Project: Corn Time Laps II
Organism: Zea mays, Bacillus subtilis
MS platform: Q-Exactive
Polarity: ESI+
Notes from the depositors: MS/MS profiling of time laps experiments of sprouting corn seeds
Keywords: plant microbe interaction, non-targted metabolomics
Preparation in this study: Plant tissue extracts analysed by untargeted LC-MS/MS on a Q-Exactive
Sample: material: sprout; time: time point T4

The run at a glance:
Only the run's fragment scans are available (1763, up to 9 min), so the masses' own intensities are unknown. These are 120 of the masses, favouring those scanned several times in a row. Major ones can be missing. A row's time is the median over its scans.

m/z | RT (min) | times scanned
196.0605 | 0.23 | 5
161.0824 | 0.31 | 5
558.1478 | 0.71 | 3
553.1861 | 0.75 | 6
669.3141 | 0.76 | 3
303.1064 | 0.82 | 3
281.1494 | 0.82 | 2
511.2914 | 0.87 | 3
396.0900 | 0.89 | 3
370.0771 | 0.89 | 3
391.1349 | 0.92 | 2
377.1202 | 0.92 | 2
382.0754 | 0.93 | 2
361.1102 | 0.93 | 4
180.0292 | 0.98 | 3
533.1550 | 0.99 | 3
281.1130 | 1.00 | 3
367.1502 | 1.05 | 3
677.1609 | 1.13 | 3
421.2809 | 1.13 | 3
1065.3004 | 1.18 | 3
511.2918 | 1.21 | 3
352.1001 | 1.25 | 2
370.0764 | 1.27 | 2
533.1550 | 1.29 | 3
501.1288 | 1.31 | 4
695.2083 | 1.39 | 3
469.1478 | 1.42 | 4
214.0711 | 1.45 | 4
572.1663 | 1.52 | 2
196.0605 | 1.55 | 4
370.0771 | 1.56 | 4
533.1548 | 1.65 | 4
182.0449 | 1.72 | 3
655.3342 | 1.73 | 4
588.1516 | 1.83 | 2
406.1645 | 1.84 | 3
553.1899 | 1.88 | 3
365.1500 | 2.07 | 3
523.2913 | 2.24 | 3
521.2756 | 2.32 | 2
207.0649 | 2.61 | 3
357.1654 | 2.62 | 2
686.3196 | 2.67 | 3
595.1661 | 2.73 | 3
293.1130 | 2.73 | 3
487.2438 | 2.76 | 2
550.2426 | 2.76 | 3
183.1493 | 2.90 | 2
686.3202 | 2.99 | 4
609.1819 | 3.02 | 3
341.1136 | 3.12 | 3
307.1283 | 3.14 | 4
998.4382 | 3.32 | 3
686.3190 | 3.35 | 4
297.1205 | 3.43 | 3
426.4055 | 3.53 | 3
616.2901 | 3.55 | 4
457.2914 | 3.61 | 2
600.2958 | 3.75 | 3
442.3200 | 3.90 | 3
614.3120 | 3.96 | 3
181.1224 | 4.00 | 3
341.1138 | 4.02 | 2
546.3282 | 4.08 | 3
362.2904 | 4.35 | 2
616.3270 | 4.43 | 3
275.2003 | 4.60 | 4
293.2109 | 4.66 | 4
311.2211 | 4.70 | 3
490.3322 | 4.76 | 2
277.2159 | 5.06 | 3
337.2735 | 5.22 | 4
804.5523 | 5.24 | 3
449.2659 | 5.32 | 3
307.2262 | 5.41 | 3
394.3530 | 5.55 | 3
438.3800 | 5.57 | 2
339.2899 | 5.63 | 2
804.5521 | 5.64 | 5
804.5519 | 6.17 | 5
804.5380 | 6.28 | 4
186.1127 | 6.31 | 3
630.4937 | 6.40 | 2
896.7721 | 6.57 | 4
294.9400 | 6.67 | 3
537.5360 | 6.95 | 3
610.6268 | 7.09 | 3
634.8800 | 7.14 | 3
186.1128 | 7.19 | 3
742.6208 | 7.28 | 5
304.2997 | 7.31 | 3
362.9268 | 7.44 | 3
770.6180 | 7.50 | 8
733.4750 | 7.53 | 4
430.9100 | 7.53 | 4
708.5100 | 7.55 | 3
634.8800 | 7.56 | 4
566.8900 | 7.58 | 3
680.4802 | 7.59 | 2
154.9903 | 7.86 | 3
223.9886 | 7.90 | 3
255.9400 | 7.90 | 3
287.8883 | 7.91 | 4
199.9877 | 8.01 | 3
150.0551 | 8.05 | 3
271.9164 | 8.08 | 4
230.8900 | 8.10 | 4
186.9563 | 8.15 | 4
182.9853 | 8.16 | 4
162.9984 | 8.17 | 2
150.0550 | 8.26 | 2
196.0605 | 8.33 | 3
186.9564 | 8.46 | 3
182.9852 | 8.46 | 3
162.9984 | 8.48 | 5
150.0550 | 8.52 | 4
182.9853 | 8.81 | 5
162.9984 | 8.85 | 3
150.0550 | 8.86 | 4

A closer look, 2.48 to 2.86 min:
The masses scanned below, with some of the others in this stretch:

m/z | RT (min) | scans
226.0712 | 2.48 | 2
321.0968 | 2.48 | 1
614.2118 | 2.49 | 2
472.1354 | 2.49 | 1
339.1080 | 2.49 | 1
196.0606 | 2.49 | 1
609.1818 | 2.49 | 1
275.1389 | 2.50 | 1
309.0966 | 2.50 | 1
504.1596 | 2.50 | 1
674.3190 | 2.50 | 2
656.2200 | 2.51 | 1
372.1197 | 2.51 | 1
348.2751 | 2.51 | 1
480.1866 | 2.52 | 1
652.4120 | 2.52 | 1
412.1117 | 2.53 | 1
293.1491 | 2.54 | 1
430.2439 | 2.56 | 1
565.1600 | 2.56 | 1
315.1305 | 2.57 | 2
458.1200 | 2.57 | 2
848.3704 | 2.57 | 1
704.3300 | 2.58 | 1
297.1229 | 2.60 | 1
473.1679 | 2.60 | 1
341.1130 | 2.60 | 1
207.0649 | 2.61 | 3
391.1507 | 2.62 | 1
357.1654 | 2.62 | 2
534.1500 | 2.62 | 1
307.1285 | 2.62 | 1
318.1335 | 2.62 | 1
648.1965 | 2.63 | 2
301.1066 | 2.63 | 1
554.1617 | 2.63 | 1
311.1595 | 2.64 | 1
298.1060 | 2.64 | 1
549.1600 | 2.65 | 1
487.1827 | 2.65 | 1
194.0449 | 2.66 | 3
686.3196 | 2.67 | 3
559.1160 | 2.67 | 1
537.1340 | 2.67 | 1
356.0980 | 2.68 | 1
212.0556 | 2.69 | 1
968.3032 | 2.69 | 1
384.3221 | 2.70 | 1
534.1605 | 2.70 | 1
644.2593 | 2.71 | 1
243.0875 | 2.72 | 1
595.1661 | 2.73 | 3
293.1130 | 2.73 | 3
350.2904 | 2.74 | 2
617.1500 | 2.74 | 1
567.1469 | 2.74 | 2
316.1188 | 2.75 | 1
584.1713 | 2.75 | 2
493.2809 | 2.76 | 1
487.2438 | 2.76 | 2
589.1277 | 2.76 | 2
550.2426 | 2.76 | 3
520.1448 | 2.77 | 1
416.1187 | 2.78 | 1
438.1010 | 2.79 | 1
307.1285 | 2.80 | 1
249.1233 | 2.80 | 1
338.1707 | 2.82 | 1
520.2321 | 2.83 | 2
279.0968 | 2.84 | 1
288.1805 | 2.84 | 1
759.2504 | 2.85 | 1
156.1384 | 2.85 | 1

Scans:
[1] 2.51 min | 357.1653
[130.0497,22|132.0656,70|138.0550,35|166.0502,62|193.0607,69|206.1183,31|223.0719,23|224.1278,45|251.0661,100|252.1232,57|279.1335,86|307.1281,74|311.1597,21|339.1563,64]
Ion C16H25N2O7+, likely [M+H]+ of C16H24N2O7; structure open.
Peak formulas, by exact mass: 339.1563 C16H23N2O6+ | 311.1597 C15H23N2O5+ | 307.1281 C15H19N2O5+ | 279.1335 C14H19N2O4+ | 252.1232 C13H18NO4+ | 224.1278 C12H18NO3+ | 223.0719 C10H11N2O4+ | 206.1183 C12H16NO2+ | 193.0607 C9H9N2O3+ | 166.0502 C8H8NO3+ | 138.0550 C7H8NO2+ | 132.0656 C5H10NO3+ | 130.0497 C5H8NO3+

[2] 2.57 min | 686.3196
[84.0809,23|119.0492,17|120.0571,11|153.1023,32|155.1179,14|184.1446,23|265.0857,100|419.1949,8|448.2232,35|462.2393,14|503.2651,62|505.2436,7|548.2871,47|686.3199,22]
Low-mass fragments fit 155.1179 C8H15N2O+, 153.1023 C8H13N2O+, 84.0809 C5H10N+. Commonly read as 84.0809 (lysine or pipecolate immonium), though other structures fit. Tentative formulas, best first: C37H44N5O8+, score 0.08. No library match.

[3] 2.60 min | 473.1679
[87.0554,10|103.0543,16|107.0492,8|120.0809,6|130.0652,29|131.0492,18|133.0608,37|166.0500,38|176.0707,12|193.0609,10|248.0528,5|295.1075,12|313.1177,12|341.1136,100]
Low-mass fragments fit 130.0652 C9H8N+, 120.0809 C8H10N+, 107.0492 C7H7O+, 103.0543 C8H7+, 87.0554 C3H7N2O+. Commonly read as 130.0652 (indole methylene), though other structures fit. No confident formula. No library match.

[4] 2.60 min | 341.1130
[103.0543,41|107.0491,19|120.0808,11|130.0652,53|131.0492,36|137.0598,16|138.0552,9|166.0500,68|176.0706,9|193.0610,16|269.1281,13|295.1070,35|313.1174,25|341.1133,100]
Best ion formula, uncertain: C18H17N2O5+.
Peak formulas, by exact mass: 341.1133 C18H17N2O5+ precursor | 313.1174 C17H17N2O4+ | 295.1070 C17H15N2O3+ | 269.1281 C16H17N2O2+ | 193.0610 C9H9N2O3+ | 176.0706 C10H10NO2+ | 166.0500 C8H8NO3+ | 138.0552 C7H8NO2+ | 137.0598 C8H9O2+ | 131.0492 C9H7O+ | 130.0652 C9H8N+ | 120.0808 C8H10N+ | 107.0491 C7H7O+ | 103.0543 C8H7+

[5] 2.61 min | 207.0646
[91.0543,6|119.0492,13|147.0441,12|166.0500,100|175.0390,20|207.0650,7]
Likely Sinapic acid, COc1cc(C=CC(=O)O)cc(OC)c1O (C11H12O5, [M+H-H2O]+). Much of the strong signal is not assigned to this ion.

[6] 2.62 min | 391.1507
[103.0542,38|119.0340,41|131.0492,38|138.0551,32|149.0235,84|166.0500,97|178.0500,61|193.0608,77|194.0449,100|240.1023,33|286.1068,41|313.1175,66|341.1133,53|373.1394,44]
Ion C19H23N2O7+, likely [M+H]+ of C19H22N2O7; structure open.
Peak formulas, by exact mass: 373.1394 C19H21N2O6+ | 341.1133 C18H17N2O5+ | 313.1175 C17H17N2O4+ | 286.1068 C16H16NO4+ | 240.1023 C15H14NO2+ | 194.0449 C9H8NO4+ | 193.0608 C9H9N2O3+ | 178.0500 C9H8NO3+ | 166.0500 C8H8NO3+ | 149.0235 C8H5O3+ | 138.0551 C7H8NO2+ | 131.0492 C9H7O+ | 119.0340 C4H7O4+ | 103.0542 C8H7+

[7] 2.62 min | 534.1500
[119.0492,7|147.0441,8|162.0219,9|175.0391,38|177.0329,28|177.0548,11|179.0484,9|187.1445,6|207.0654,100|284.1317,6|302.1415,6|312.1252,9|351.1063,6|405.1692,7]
No confident formula. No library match.

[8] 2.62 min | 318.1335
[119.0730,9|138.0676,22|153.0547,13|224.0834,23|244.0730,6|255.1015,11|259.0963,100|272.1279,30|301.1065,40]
The ion is C17H20NO5+.
Peak formulas, by exact mass: 301.1065 C17H17O5+ | 272.1279 C16H18NO3+ | 259.0963 C15H15O4+ | 255.1015 C16H15O3+ | 224.0834 C15H12O2+• | 153.0547 C8H9O3+ | 138.0676 C8H10O2+•

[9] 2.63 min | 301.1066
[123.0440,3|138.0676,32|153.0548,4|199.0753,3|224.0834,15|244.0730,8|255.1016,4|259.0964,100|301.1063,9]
The ion is C17H17O5+.
Peak formulas, by exact mass: 301.1063 C17H17O5+ precursor | 259.0964 C15H15O4+ | 255.1016 C16H15O3+ | 224.0834 C15H12O2+• | 153.0548 C8H9O3+ | 138.0676 C8H10O2+•

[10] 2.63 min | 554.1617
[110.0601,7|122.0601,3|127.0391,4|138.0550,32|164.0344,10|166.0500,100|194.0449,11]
Low-mass fragments fit 138.0550 C7H8NO2+, 110.0601 C6H8NO+. Tentative formulas, best first: C23H28N3O13+, score 0.17. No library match.

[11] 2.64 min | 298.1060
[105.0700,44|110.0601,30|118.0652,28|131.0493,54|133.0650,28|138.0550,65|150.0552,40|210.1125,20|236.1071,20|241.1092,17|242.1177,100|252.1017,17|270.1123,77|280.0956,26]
Precursor loses H2O to 280.0956, CO to 270.1123, CH2O2 to 252.1017. Tentative formulas, best first: C17H16NO4+, score 0.80. If right, neutral C17H15NO4, [M+H]+. If C17H16NO4+: fragment formulas: 280.0956 C17H14NO3+, 270.1123 C16H16NO3+, 252.1017 C16H14NO2+, 242.1177 C15H16NO2+, 236.1071 C16H14NO+, 150.0552 C8H8NO2+, 138.0550 C7H8NO2+, 133.0650 C9H9O+, 131.0493 C9H7O+, 118.0652 C8H8N+, 110.0601 C6H8NO+, 105.0700 C8H9+. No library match.

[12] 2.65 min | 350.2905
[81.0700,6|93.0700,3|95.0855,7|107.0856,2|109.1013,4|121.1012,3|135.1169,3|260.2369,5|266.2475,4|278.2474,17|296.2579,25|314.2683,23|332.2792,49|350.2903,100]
Ion C18H40NO5+, likely [M+H]+ of C18H39NO5; structure open.
Peak formulas, by exact mass: 350.2903 C18H40NO5+ precursor | 332.2792 C18H38NO4+ | 314.2683 C18H36NO3+ | 296.2579 C18H34NO2+ | 278.2474 C18H32NO+ | 266.2475 C17H32NO+ | 260.2369 C18H30N+ | 135.1169 C10H15+ | 121.1012 C9H13+ | 109.1013 C8H13+ | 107.0856 C8H11+ | 95.0855 C7H11+ | 93.0700 C7H9+ | 81.0700 C6H9+

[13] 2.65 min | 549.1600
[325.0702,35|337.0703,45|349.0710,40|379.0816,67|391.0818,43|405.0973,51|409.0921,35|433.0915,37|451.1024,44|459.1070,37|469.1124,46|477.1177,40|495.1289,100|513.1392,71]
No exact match. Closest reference: Isoviolanthin, CC1OC(c2c(O)c(C3OC(CO)C(O)C(O)C3O)c3oc(-c4ccc(O)cc4)cc(=O)c3c2O)C(O)C(O)C1O ([M+H]+ 579.1708), shifted by -30.0106 (-CH2O). Formula C26H28O13, [M+H]+. The formula is firmer than the structure.
Peak formulas, by exact mass: 513.1392 C26H25O11+ | 495.1289 C26H23O10+ | 477.1177 C26H21O9+ | 469.1124 C24H21O10+ | 459.1070 C26H19O8+ | 451.1024 C24H19O9+ | 433.0915 C24H17O8+ | 405.0973 C23H17O7+ | 337.0703 C19H13O6+ | 325.0702 C18H13O6+

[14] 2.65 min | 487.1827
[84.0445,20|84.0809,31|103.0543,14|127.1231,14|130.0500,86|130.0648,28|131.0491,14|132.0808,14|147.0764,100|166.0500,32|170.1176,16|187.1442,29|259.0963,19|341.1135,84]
Ion C23H27N4O8+, likely [M+H]+ of C23H26N4O8; structure open.
Ranked candidates for C23H26N4O8 [M+H]+: NC(=O)CCC(NC(=O)C(Cc1ccccc1)N=CC=C1C=C(C(=O)O)NC(C(=O)O)C1)C(=O)O (in silico), p=0.06 | NC(=O)CCC(NC(=O)C1=CC(=CC=NC(Cc2ccccc2)C(=O)O)CC(C(=O)O)N1)C(=O)O (in silico), p=0.05 | none of these, p=0.89
Peak formulas, by exact mass: 341.1135 C18H17N2O5+ | 259.0963 C15H15O4+ | 187.1442 C9H19N2O2+ | 170.1176 C9H16NO2+ | 166.0500 C8H8NO3+ | 147.0764 C5H11N2O3+ | 132.0808 C9H10N+ | 131.0491 C9H7O+ | 130.0648 C9H8N+ | 130.0500 C5H8NO3+ | 127.1231 C7H15N2+ | 103.0543 C8H7+ | 84.0809 C5H10N+ | 84.0445 C4H6NO+

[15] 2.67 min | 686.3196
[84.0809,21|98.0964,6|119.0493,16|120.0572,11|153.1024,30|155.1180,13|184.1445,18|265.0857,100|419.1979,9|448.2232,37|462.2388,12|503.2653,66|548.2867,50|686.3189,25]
Low-mass fragments fit 155.1180 C8H15N2O+, 153.1024 C8H13N2O+, 98.0964 C6H12N+, 84.0809 C5H10N+. Commonly read as 84.0809 (lysine or pipecolate immonium), though other structures fit. Tentative formulas, best first: C37H44N5O8+, score 0.08. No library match.

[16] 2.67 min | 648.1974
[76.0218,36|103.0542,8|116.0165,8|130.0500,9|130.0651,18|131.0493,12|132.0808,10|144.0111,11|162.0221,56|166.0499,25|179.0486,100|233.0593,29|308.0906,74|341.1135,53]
Low-mass fragments fit 132.0808 C9H10N+, 130.0651 C9H8N+, 130.0500 C5H8NO3+, 103.0542 C8H7+. Commonly read as 130.0651 (indole methylene), though other structures fit. No confident formula. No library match.

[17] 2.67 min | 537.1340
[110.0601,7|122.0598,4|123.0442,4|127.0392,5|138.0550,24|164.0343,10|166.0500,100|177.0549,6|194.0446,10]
Low-mass fragments fit 138.0550 C7H8NO2+, 127.0392 C6H7O3+, 110.0601 C6H8NO+. Tentative formulas, best first: C23H25N2O13+, score 0.32. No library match.

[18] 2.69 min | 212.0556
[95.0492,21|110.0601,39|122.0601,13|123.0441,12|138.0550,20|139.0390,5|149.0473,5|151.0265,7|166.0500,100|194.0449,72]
Likely DIMBOA, COc1ccc2c(c1)OC(O)C(=O)N2O (C9H9NO5, [M+H]+).
Ranked candidates for C9H9NO5 [M+H]+: DIMBOA, COc1ccc2c(c1)OC(O)C(=O)N2O, p=0.80 | none of these, p=0.20
Peak formulas, by exact mass: 194.0449 C9H8NO4+ | 166.0500 C8H8NO3+ | 139.0390 C7H7O3+ | 138.0550 C7H8NO2+ | 123.0441 C7H7O2+ | 122.0601 C7H8NO+ | 110.0601 C6H8NO+ | 95.0492 C6H7O+

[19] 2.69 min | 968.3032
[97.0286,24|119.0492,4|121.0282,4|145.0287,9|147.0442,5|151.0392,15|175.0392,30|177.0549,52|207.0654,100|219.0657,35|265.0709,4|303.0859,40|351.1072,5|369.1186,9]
Ion C43H54NO24+, likely [M+NH4]+ of C43H50O24; structure open. Likely class: Flavonoids.
Ranked candidates for C43H50O24 [M+NH4]+: COc1cc(C=CC(=O)OC2C(OC3C(OC4=Cc5c(cc(O)cc5OC5OC(CO)C(O)C(O)C5O)OC4c4ccc(O)c(O)c4)OC(CO)C(O)C3O)OCC(O)C2O)cc(OC)c1O, p=0.21 | COc1cc(C=CC(=O)OCC2OC(Oc3cc(O)cc4c3C=C(OC3OC(COC5OC(C)C(O)C(O)C5O)C(O)C(O)C3O)C(c3cc(O)c(O)c(O)c3)O4)C(O)C(O)C2O)ccc1O, p=0.07 | COc1cc(C=CC(=O)OCC2OC(OCC3OC(OC4=Cc5c(O)cc(O)cc5OC4c4ccc(O)c(O)c4)C(OCC4OC(O)C(O)C4O)C(O)C3O)C(O)C(O)C2O)cc(OC)c1O, p=0.07 | COc1cc(C2Oc3cc(O)cc(OC4OC(CO)C(O)C(O)C4O)c3C=C2OC2OC(COC(=O)C=Cc3ccc(O)c(OC4OC(CO)C(O)C(O)C4O)c3)C(O)C(O)C2O)ccc1O, p=0.06 | COc1cc(C=CC(=O)OCC2OC(OCC3OC(OCC4OC(OC5=Cc6c(O)cc(O)cc6OC5c5ccc(O)c(O)c5)C(O)C(O)C4O)C(O)C(O)C3O)C(O)C2O)cc(OC)c1O, p=0.05 | none of these, p=0.54
Peak formulas, by exact mass: 369.1186 C17H21O9+ | 351.1072 C17H19O8+ | 303.0859 C16H15O6+ | 265.0709 C13H13O6+ | 219.0657 C12H11O4+ | 207.0654 C11H11O4+ | 177.0549 C10H9O3+ | 175.0392 C10H7O3+ | 151.0392 C8H7O3+ | 147.0442 C9H7O2+ | 145.0287 C9H5O2+ | 121.0282 C7H5O2+ | 97.0286 C5H5O2+

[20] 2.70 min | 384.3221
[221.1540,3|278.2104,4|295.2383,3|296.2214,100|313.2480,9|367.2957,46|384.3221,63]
Ion C21H42N3O3+, likely [M+H]+ of C21H41N3O3; structure open.
Peak formulas, by exact mass: 384.3221 C21H42N3O3+ precursor | 367.2957 C21H39N2O3+ | 313.2480 C17H33N2O3+ | 296.2214 C17H30NO3+

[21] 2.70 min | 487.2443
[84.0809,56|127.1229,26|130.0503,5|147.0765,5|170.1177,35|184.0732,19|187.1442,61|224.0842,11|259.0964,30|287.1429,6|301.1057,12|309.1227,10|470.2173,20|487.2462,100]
Precursor loses NH3 to 470.2173. Tentative formulas, best first: C26H35N2O7+, score 0.86. If C26H35N2O7+: assigned ions: 470.2173 C26H32NO7+, 309.1227 C18H17N2O3+, 301.1057 C17H17O5+, 259.0964 C15H15O4+, 187.1442 C9H19N2O2+, 170.1177 C9H16NO2+, 147.0765 C5H11N2O3+, 130.0503 C5H8NO3+, 127.1229 C7H15N2+, 84.0809 C5H10N+. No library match.

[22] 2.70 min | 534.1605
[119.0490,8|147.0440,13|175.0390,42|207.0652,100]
The ion is C25H28NO12+.
Peak formulas, by exact mass: 207.0652 C11H11O4+ | 175.0390 C10H7O3+ | 147.0440 C9H7O2+ | 119.0490 C8H7O+

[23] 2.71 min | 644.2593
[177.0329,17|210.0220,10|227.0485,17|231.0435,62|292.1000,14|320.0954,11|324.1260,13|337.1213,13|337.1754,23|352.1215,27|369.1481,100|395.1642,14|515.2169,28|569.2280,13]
Precursor loses C2H5NO2 to 569.2280, C5H7NO3 to 515.2169. No confident formula. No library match.

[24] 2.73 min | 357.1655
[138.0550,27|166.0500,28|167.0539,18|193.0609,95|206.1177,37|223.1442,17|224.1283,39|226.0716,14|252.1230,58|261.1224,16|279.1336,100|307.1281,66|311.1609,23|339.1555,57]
Ion C16H25N2O7+, likely [M+H]+ of C16H24N2O7; structure open.
Peak formulas, by exact mass: 339.1555 C16H23N2O6+ | 311.1609 C15H23N2O5+ | 307.1281 C15H19N2O5+ | 279.1336 C14H19N2O4+ | 261.1224 C14H17N2O3+ | 252.1230 C13H18NO4+ | 226.0716 C10H12NO5+ | 224.1283 C12H18NO3+ | 223.1442 C12H19N2O2+ | 206.1177 C12H16NO2+ | 193.0609 C9H9N2O3+ | 166.0500 C8H8NO3+ | 138.0550 C7H8NO2+

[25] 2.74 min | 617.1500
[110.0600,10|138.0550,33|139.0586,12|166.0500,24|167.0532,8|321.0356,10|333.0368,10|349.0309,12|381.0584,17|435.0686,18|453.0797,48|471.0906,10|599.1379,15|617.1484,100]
[M+Na]+ of C27H30O15; probably 2''-O-rhamnosylisoorietin, CC1OC(OC2C(c3c(O)cc4oc(-c5ccc(O)c(O)c5)cc(=O)c4c3O)OC(CO)C(O)C2O)C(O)C(O)C1O or a near isomer.
Ranked candidates for C27H30O15 [M+Na]+: 2''-O-rhamnosylisoorietin, CC1OC(OC2C(c3c(O)cc4oc(-c5ccc(O)c(O)c5)cc(=O)c4c3O)OC(CO)C(O)C2O)C(O)C(O)C1O, p=0.11 | none of these, p=0.89
Peak formulas, by exact mass: 617.1484 C27H30NaO15+ precursor | 599.1379 C27H28NaO14+ | 471.0906 C21H20NaO11+ | 453.0797 C21H18NaO10+ | 435.0686 C21H16NaO9+ | 381.0584 C18H14NaO8+ | 349.0309 C17H10NaO7+ | 333.0368 C17H10NaO6+ | 321.0356 C16H10NaO6+

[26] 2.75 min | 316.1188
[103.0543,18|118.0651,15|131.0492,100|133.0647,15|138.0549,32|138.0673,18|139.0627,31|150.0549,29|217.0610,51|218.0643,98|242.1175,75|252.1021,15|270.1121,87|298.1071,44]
Ion C17H18NO5+, likely [M+H]+ of C17H17NO5; structure open.
Peak formulas, by exact mass: 298.1071 C17H16NO4+ | 270.1121 C16H16NO3+ | 252.1021 C16H14NO2+ | 242.1175 C15H16NO2+ | 150.0549 C8H8NO2+ | 139.0627 C7H9NO2+• | 138.0673 C8H10O2+• | 138.0549 C7H8NO2+ | 133.0647 C9H9O+ | 131.0492 C9H7O+ | 118.0651 C8H8N+ | 103.0543 C8H7+

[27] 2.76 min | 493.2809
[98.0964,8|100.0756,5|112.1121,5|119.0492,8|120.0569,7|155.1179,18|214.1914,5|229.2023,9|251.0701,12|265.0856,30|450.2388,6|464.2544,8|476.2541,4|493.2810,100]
[M+H]+ of C28H36N4O4; a weak lead is O=C1C2c3cc(ccc3OC2c2ccc(O)cc2)C2CC(O)=NCCCN1CCCCNCCCN2 or something close to it.
Ranked candidates for C28H36N4O4 [M+H]+: O=C1C2c3cc(ccc3OC2c2ccc(O)cc2)C2CC(O)=NCCCN1CCCCNCCCN2, p=0.35 | O=C1CC2NCCCNCCCCN(CCCN1)C(=O)C=Cc1ccc(O)c(c1)Oc1ccc2cc1, p=0.12 | O=C1CC2NCCCNCCCCN(CCCN1)C(=O)C1c3c(cccc32)OC1c1ccc(O)cc1, p=0.11 | O=C1CC2NCCCCNCCCN(CCCN1)C(=O)C1c3cc2ccc3OC1c1ccc(O)cc1, p=0.06 | none of these, p=0.36
Peak formulas, by exact mass: 493.2810 C28H37N4O4+ precursor | 476.2541 C28H34N3O4+ | 464.2544 C27H34N3O4+ | 450.2388 C26H32N3O4+ | 265.0856 C17H13O3+ | 251.0701 C16H11O3+ | 229.2023 C11H25N4O+ | 214.1914 C11H24N3O+ | 155.1179 C8H15N2O+ | 120.0569 C8H8O+• | 119.0492 C8H7O+ | 112.1121 C7H14N+ | 100.0756 C5H10NO+ | 98.0964 C6H12N+

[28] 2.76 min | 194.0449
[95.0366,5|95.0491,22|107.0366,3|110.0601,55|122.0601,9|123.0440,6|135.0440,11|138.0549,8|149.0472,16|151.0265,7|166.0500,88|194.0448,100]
The ion is C9H8NO4+.
Peak formulas, by exact mass: 194.0448 C9H8NO4+ precursor | 166.0500 C8H8NO3+ | 149.0472 C8H7NO2+• | 138.0549 C7H8NO2+ | 135.0440 C8H7O2+ | 123.0440 C7H7O2+ | 122.0601 C7H8NO+ | 110.0601 C6H8NO+ | 95.0491 C6H7O+

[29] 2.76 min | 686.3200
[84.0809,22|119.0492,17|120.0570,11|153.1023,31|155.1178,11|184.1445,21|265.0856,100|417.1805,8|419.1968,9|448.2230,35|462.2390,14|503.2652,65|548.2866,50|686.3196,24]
Low-mass fragments fit 153.1023 C8H13N2O+, 84.0809 C5H10N+. Commonly read as 84.0809 (lysine or pipecolate immonium), though other structures fit. No confident formula. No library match.

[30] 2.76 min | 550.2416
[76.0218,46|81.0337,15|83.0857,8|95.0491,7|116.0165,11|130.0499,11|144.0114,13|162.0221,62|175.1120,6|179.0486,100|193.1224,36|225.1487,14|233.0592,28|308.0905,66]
Ion C23H40N3O10S+, likely [M+H]+ of C23H39N3O10S; structure open.
Peak formulas, by exact mass: 308.0905 C10H18N3O6S+ | 225.1487 C13H21O3+ | 193.1224 C12H17O2+ | 175.1120 C12H15O+ | 162.0221 C5H8NO3S+ | 144.0114 C5H6NO2S+ | 130.0499 C5H8NO3+ | 116.0165 C4H6NOS+ | 95.0491 C6H7O+ | 83.0857 C6H11+ | 81.0337 C5H5O+ | 76.0218 C2H6NS+

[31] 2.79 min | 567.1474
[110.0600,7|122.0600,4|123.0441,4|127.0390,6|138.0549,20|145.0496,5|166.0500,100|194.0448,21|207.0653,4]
Low-mass fragments fit 138.0549 C7H8NO2+, 127.0390 C6H7O3+, 110.0600 C6H8NO+. Tentative formulas, best first: C24H27N2O14+, score 0.09. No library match.

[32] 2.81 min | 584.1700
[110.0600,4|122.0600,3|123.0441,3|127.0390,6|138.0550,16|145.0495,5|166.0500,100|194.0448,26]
Best ion formula, uncertain: C24H30N3O14+.
Peak formulas, by exact mass: 194.0448 C9H8NO4+ | 166.0500 C8H8NO3+ | 145.0495 C6H9O4+ | 138.0550 C7H8NO2+ | 127.0390 C6H7O3+ | 110.0600 C6H8NO+

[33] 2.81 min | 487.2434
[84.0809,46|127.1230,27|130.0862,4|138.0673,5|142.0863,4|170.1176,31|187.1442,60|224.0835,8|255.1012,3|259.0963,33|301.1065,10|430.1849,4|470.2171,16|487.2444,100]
Best ion formula, uncertain: C26H35N2O7+.
Peak formulas, by exact mass: 487.2444 C26H35N2O7+ precursor | 470.2171 C26H32NO7+ | 430.1849 C23H28NO7+ | 301.1065 C17H17O5+ | 259.0963 C15H15O4+ | 255.1012 C16H15O3+ | 224.0835 C15H12O2+• | 187.1442 C9H19N2O2+ | 170.1176 C9H16NO2+ | 142.0863 C7H12NO2+ | 130.0862 C6H12NO2+ | 127.1230 C7H15N2+ | 84.0809 C5H10N+

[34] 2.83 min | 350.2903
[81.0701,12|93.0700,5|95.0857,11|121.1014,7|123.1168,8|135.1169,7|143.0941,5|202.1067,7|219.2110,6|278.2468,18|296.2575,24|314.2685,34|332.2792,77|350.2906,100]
Ion C18H40NO5+, likely [M+H]+ of C18H39NO5; structure open.
Peak formulas, by exact mass: 350.2906 C18H40NO5+ precursor | 332.2792 C18H38NO4+ | 314.2685 C18H36NO3+ | 296.2575 C18H34NO2+ | 278.2468 C18H32NO+ | 219.2110 C16H27+ | 135.1169 C10H15+ | 123.1168 C9H15+ | 121.1014 C9H13+ | 95.0857 C7H11+ | 93.0700 C7H9+ | 81.0701 C6H9+

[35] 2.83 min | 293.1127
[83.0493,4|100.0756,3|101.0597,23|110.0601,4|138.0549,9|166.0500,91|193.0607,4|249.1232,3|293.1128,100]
Tentative formulas, best first: C14H17N2O5+, score 0.85. If right, neutral C14H16N2O5, [M+H]+. If C14H17N2O5+: assigned ions: 193.0607 C9H9N2O3+, 166.0500 C8H8NO3+, 138.0549 C7H8NO2+, 110.0601 C6H8NO+, 101.0597 C5H9O2+, 83.0493 C5H7O+. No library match.

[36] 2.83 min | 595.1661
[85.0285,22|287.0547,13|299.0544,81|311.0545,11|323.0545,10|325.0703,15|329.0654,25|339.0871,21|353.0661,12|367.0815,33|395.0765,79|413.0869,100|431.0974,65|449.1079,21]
Elutes with scan 25, and the two masses fit one molecule, C27H30O15, as [M+Na]+ there and [M+H]+ here. So this ion is probably C27H31O15+.
Peak formulas, by exact mass: 449.1079 C21H21O11+ | 431.0974 C21H19O10+ | 413.0869 C21H17O9+ | 367.0815 C20H15O7+ | 353.0661 C19H13O7+ | 339.0871 C19H15O6+ | 329.0654 C17H13O7+ | 325.0703 C18H13O6+ | 323.0545 C18H11O6+ | 311.0545 C17H11O6+ | 299.0544 C16H11O6+ | 287.0547 C15H11O6+ | 85.0285 C4H5O2+

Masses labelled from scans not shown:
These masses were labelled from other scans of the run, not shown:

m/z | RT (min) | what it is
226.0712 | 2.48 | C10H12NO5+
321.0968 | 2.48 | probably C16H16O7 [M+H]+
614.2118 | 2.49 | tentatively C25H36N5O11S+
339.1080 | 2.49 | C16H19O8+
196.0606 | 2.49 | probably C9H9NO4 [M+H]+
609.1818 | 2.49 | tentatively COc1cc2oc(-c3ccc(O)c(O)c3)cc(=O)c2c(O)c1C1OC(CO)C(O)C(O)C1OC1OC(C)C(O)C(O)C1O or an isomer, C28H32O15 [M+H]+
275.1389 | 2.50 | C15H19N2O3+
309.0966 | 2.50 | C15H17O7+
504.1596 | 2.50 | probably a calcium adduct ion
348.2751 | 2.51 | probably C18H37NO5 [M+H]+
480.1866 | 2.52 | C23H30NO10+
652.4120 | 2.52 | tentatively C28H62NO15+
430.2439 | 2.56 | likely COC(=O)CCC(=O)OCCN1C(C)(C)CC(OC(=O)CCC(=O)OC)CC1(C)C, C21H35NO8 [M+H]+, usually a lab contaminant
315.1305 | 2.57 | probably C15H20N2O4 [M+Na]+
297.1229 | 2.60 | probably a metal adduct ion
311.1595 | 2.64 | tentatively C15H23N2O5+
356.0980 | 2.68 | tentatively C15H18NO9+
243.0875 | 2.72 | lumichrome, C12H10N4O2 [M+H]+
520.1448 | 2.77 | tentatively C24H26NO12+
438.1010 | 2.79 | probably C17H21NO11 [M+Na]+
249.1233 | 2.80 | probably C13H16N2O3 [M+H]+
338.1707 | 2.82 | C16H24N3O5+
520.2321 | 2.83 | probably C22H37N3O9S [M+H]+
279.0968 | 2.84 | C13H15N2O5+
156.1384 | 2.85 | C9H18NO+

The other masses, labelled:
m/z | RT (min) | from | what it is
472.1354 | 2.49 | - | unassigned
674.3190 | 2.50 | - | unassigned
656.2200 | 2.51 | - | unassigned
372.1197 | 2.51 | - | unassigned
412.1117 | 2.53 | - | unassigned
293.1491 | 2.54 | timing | probably [M+H]+ of the molecule that gives 315.1305 (C15H20N2O4)
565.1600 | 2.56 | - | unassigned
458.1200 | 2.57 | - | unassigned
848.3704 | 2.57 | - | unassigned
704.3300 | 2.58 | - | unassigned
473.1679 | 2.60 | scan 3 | unassigned
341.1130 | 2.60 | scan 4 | tentatively C18H17N2O5+
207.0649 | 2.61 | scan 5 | likely Sinapic acid, C11H12O5 [M+H-H2O]+ (the spectrum may be mixed)
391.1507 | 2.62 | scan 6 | probably C19H22N2O7 [M+H]+
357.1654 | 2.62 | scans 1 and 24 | probably C16H24N2O7 [M+H]+
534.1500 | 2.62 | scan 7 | unassigned
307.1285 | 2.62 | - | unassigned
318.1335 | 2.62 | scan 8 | C17H20NO5+
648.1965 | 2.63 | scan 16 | unassigned
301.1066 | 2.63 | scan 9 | C17H17O5+
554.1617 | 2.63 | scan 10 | unassigned
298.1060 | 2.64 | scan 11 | unassigned
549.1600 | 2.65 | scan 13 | probably C26H28O13 [M+H]+
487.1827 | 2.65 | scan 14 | probably C23H26N4O8 [M+H]+
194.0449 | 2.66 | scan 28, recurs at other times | C9H8NO4+ (perhaps background, or a peak's tail)
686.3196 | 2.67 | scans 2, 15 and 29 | unassigned
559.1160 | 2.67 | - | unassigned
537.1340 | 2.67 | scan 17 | unassigned
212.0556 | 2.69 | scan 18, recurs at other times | likely DIMBOA, C9H9NO5 [M+H]+ (perhaps background, or a peak's tail)
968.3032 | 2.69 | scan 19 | probably C43H50O24 [M+NH4]+
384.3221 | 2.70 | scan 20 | probably C21H41N3O3 [M+H]+
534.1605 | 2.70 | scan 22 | C25H28NO12+
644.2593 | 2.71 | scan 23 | unassigned
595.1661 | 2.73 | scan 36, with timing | probably [M+H]+ of the molecule that gives 617.1500 (likely 2''-O-rhamnosylisoorietin or an isomer)
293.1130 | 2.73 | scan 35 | unassigned
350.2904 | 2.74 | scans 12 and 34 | probably C18H39NO5 [M+H]+
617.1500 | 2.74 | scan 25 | likely 2''-O-rhamnosylisoorietin or an isomer, C27H30O15 [M+Na]+
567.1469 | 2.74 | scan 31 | unassigned
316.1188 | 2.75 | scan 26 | probably C17H17NO5 [M+H]+
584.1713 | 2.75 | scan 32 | tentatively C24H30N3O14+
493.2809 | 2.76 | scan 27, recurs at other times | tentatively O=C1C2c3cc(ccc3OC2c2ccc(O)cc2)C2CC(O)=NCCCN1CCCCNCCCN2 or an isomer, C28H36N4O4 [M+H]+ (perhaps background, or a peak's tail)
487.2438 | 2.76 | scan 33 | tentatively C26H35N2O7+
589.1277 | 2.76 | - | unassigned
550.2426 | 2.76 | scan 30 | probably C23H39N3O10S [M+H]+
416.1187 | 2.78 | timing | probably [M+H]+ of the molecule that gives 438.1010 (C17H21NO11)
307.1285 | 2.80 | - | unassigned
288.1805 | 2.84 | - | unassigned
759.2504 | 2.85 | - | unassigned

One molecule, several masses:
- At 2.57 min, 2 masses probably come from one molecule, C15H20N2O4: 315.1305 [M+Na]+ and 293.1491 [M+H]+.
- At 2.74 min, 2 masses probably come from one molecule, likely 2''-O-rhamnosylisoorietin or an isomer (C27H30O15): 617.1500 [M+Na]+ and 595.1661 [M+H]+.
- At 2.79 min, 2 masses probably come from one molecule, C17H21NO11: 438.1010 [M+Na]+ and 416.1187 [M+H]+.